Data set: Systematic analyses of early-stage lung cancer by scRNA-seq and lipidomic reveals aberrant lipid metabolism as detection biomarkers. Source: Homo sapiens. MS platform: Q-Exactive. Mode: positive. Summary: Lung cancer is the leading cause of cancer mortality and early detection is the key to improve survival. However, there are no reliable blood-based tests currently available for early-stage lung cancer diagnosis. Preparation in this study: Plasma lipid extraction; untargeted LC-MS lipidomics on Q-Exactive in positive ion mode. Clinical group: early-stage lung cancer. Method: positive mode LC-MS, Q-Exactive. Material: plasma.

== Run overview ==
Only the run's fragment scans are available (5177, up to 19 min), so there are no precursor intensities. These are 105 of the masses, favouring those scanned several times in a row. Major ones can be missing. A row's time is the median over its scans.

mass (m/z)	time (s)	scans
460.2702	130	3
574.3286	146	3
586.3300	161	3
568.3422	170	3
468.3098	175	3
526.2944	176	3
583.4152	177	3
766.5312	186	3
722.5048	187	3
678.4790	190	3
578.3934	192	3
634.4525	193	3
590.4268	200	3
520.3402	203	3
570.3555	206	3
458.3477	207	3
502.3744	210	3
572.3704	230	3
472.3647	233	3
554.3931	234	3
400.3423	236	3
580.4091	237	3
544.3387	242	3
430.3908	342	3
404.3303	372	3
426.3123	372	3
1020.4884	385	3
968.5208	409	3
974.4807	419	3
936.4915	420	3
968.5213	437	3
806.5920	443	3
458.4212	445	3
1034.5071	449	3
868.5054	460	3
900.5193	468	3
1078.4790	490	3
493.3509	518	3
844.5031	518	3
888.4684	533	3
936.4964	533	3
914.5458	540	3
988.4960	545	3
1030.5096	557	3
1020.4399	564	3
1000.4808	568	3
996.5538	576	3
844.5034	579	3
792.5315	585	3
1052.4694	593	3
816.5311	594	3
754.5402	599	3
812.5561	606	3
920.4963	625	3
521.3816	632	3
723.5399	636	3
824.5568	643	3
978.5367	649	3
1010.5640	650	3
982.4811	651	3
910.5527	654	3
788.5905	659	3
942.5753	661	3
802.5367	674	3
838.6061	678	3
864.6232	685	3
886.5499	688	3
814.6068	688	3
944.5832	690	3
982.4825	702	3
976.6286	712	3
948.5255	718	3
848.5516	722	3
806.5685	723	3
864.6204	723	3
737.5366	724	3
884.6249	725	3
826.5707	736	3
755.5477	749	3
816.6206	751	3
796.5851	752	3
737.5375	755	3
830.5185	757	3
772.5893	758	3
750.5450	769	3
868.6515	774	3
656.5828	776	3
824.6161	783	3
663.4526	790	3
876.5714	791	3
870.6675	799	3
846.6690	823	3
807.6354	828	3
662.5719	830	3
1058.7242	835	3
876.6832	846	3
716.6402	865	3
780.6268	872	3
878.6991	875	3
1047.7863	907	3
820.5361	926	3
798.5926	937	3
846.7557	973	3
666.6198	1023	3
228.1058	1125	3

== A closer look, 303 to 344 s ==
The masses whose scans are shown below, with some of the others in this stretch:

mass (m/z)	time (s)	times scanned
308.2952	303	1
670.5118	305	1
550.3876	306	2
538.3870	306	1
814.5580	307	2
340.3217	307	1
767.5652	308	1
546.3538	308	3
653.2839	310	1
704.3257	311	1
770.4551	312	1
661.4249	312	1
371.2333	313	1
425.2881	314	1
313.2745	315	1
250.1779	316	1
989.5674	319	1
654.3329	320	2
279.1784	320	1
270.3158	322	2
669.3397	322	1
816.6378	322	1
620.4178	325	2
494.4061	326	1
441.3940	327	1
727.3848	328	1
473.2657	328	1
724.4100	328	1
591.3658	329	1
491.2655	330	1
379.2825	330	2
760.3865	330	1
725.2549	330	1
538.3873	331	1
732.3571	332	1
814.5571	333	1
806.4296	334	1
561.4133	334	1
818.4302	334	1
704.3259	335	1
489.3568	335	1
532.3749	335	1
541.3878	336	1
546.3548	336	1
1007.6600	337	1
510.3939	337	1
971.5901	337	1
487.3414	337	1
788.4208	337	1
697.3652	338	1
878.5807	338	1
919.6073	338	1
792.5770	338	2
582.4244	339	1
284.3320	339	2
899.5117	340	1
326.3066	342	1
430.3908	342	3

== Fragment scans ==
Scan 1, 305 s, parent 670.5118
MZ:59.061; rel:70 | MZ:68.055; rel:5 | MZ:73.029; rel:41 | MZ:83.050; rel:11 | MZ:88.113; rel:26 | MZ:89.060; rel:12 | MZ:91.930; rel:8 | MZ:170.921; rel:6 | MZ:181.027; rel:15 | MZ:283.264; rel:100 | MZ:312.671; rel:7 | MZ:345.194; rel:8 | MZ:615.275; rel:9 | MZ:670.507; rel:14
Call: The ion is C34H72NO11+. Estimated probability 0.97. Likely class: Fatty Acyls.
Peak assignments:
  m/z 670.507 C34H72NO11+ precursor
  m/z 345.194 C17H29O7+
  m/z 283.264 C18H35O2+
  m/z 89.060 C4H9O2+
  m/z 83.050 C5H7O+
  m/z 73.029 C3H5O2+

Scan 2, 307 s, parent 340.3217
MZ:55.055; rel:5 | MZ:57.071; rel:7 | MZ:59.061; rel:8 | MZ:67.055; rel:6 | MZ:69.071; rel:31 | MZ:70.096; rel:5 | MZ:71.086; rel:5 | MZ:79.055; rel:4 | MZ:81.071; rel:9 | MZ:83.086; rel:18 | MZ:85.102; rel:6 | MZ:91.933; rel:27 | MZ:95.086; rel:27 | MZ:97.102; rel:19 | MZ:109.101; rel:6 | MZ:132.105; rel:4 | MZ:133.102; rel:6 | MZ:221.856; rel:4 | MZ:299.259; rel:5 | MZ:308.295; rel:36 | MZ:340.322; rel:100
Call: The ion is C21H42NO2+. Estimated probability 1.00.
Peak assignments:
  m/z 340.322 C21H42NO2+ precursor
  m/z 308.295 C20H38NO+ (loss of CH4O)
  m/z 133.102 C10H13+
  m/z 109.101 C8H13+
  m/z 97.102 C7H13+
  m/z 95.086 C7H11+
  m/z 85.102 C6H13+
  m/z 83.086 C6H11+
  m/z 81.071 C6H9+
  m/z 79.055 C6H7+
  m/z 71.086 C5H11+
  m/z 69.071 C5H9+
  m/z 67.055 C5H7+
  m/z 57.071 C4H9+
  m/z 55.055 C4H7+

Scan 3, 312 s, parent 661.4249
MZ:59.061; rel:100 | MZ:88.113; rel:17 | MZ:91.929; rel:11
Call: Low-mass fragments fit 88.113 C5H14N+, 59.061 C2H7N2+.

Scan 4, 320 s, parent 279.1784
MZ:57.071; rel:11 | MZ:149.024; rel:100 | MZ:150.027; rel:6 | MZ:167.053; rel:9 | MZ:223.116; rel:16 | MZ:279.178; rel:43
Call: Precursor loses C4H8 to 223.116. Low-mass fragments fit 57.071 C4H9+.

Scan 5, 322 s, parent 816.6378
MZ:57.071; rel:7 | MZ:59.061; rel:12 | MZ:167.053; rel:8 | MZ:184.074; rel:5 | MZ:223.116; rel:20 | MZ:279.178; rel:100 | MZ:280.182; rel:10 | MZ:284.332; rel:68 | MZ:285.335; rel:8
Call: Low-mass fragments fit 59.061 C2H7N2+, 57.071 C4H9+.

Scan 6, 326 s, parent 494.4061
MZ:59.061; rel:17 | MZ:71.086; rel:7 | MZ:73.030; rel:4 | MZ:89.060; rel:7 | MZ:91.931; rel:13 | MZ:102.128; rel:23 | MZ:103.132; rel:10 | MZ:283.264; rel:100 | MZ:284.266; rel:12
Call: Tentative composition C26H56NO7+. Much of the strong signal is not assigned to this ion.

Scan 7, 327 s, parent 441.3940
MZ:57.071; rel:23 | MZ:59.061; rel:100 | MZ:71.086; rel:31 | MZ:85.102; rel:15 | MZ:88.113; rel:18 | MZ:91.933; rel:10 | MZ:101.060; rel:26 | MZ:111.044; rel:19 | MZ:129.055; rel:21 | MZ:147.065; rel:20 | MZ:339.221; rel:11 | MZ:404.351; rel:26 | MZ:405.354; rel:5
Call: Ion C27H53O4+, likely [M+H]+ of C27H52O4; structure open.

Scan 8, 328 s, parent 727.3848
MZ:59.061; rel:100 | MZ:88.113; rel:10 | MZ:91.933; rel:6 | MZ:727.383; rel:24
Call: Low-mass fragments fit 88.113 C5H14N+, 59.061 C2H7N2+.

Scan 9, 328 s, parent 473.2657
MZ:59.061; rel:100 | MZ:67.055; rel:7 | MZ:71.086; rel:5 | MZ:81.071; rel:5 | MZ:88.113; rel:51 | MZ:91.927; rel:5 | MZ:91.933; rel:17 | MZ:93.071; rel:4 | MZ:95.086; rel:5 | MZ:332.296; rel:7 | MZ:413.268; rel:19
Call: Formula candidates: C26H37N2O6+, score 0.14. Low-mass fragments fit 88.113 C5H14N+, 81.071 C6H9+, 67.055 C5H7+, 59.061 C2H7N2+.

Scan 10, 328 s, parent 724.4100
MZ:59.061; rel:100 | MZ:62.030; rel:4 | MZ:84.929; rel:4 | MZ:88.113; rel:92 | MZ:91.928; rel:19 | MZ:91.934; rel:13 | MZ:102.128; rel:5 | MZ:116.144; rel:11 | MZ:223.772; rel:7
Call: Low-mass fragments fit 116.144 C7H18N+, 88.113 C5H14N+, 59.061 C2H7N2+.

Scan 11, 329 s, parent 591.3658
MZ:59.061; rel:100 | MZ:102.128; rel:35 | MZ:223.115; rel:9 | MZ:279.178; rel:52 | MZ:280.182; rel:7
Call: Low-mass fragments fit 102.128 C6H16N+, 59.061 C2H7N2+.

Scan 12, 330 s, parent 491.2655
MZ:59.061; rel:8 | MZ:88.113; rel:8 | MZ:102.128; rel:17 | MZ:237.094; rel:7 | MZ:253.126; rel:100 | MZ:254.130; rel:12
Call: Low-mass fragments fit 102.128 C6H16N+, 88.113 C5H14N+, 59.061 C2H7N2+.

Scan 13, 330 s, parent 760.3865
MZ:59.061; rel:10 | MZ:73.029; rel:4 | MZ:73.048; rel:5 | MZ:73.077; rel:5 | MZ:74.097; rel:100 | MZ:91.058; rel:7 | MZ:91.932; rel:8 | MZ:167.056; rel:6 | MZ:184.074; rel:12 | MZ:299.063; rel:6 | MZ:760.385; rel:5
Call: Low-mass fragments fit 74.097 C4H12N+, 59.061 C2H7N2+.

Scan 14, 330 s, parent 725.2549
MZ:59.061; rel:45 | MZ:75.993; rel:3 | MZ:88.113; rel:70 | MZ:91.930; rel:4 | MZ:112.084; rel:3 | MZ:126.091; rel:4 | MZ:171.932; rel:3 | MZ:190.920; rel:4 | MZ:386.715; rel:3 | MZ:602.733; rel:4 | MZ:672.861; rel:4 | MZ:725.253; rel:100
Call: Low-mass fragments fit 88.113 C5H14N+, 59.061 C2H7N2+.

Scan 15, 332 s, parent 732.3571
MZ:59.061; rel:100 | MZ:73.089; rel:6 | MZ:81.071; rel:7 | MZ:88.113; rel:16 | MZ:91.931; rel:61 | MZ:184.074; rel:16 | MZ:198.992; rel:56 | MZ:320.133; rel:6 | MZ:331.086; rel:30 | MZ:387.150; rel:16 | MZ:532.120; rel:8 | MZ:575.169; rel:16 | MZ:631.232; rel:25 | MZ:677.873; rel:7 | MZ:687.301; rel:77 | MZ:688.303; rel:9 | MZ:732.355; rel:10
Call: Precursor loses C2H7N to 687.301. Low-mass fragments fit 88.113 C5H14N+, 81.071 C6H9+, 59.061 C2H7N2+.

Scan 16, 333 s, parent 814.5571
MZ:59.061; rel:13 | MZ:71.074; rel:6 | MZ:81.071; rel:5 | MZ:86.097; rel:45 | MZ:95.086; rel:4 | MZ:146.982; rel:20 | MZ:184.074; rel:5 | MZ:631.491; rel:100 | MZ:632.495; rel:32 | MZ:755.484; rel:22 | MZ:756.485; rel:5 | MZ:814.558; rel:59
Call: Probably PC 34:1;O2, C42H82NO10P, as [M+Na]+. Estimated probability 0.79.
Peak assignments:
  m/z 814.558 C42H82NNaO10P+ precursor
  m/z 755.484 C39H73NaO10P+ (loss of C3H9N)
  m/z 146.982 C2H5NaO4P+
  m/z 95.086 C7H11+
  m/z 86.097 C5H12N+
  m/z 81.071 C6H9+

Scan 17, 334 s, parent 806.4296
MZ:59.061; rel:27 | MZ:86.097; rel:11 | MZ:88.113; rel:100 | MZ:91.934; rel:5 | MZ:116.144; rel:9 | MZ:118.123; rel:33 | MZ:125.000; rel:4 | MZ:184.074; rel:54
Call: Low-mass fragments fit 118.123 C6H16NO+, 116.144 C7H18N+, 88.113 C5H14N+, 86.097 C5H12N+, 59.061 C2H7N2+.

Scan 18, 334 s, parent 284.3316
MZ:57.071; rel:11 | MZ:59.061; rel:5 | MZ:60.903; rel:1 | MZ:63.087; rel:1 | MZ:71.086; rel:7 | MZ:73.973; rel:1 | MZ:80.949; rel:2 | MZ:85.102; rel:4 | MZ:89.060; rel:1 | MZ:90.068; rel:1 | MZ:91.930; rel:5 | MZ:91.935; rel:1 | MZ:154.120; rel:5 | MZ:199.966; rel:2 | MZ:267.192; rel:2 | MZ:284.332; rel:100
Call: The ion is C19H42N+.

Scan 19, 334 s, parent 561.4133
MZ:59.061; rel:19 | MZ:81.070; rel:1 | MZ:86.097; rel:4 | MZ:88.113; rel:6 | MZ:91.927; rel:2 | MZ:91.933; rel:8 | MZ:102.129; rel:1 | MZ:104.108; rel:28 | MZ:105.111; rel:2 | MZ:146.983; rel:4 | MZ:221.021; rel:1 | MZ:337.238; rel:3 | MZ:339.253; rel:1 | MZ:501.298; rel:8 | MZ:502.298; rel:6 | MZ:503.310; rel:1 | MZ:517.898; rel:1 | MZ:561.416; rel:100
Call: Low-mass fragments fit 104.108 C5H14NO+, 88.113 C5H14N+, 86.097 C5H12N+, 59.061 C2H7N2+. Commonly read as 104.108 (choline), though other structures fit.

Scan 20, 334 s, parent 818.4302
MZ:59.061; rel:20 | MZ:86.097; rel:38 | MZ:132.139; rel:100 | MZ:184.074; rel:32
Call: Low-mass fragments fit 132.139 C7H18NO+, 86.097 C5H12N+, 59.061 C2H7N2+.

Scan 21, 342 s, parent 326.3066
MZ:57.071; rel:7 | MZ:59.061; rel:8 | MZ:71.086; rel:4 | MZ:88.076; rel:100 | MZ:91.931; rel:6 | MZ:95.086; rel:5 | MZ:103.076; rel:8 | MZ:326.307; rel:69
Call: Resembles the [M+H]+ spectrum of Palmitoylethanolamide (CCCCCCCCCCCCCCCC(=O)NCCO, m/z 300.2897); the precursor differs by +C2H2. Ion C20H40NO2+, neutral C20H39NO2. The formula is firmer than the structure.
Peak assignments:
  m/z 326.307 C20H40NO2+ precursor
  m/z 95.086 C7H11+
  m/z 88.076 C4H10NO+
  m/z 71.086 C5H11+
  m/z 57.071 C4H9+

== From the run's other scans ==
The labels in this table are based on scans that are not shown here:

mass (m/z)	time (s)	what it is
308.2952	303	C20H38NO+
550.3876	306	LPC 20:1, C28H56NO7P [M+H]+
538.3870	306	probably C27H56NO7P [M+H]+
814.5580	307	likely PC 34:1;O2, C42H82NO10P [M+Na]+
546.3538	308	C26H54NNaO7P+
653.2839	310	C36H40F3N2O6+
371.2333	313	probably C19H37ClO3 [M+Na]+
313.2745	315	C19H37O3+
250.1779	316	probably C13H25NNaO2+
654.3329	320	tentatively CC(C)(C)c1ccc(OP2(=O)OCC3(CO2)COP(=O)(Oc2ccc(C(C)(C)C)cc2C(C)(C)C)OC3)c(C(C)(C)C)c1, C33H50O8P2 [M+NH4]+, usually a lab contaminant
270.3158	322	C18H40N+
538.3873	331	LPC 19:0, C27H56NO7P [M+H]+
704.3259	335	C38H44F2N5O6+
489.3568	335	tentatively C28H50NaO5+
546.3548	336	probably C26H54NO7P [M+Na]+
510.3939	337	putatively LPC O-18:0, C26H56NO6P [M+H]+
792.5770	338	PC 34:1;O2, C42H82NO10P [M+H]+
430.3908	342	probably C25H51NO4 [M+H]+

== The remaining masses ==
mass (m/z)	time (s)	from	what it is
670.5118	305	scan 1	C34H72NO11+
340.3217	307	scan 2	C21H42NO2+
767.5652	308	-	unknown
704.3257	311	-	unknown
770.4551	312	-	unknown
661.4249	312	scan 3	unknown
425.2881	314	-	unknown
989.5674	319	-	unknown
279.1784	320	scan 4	unknown
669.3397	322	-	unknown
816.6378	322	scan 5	unknown
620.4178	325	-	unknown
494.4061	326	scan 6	tentatively C26H56NO7+ (the spectrum may be mixed)
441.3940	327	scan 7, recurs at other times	probably C27H52O4 [M+H]+ (perhaps background, or a peak's tail)
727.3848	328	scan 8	unknown
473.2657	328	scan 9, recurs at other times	unknown (perhaps background, or a peak's tail)
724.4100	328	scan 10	unknown
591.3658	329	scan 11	unknown
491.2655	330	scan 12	unknown
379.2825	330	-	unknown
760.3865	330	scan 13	unknown
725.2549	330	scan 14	unknown
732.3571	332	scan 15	unknown
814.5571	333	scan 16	likely PC 34:1;O2, C42H82NO10P [M+Na]+
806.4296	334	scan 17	unknown
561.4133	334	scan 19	unknown
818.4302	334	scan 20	unknown
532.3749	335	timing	probably [M+Na]+ of the molecule that gives 510.3939 (putatively LPC O-18:0)
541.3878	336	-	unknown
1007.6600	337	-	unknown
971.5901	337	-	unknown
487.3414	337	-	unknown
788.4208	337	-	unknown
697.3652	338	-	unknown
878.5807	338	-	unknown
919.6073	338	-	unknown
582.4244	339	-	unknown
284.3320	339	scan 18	probably C19H42N+
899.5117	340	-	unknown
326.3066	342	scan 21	probably C20H39NO2 [M+H]+

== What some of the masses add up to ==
- At 337 s, 2 masses probably come from one molecule, putatively LPC O-18:0 (C26H56NO6P): 510.3939 [M+H]+ and 532.3749 [M+Na]+.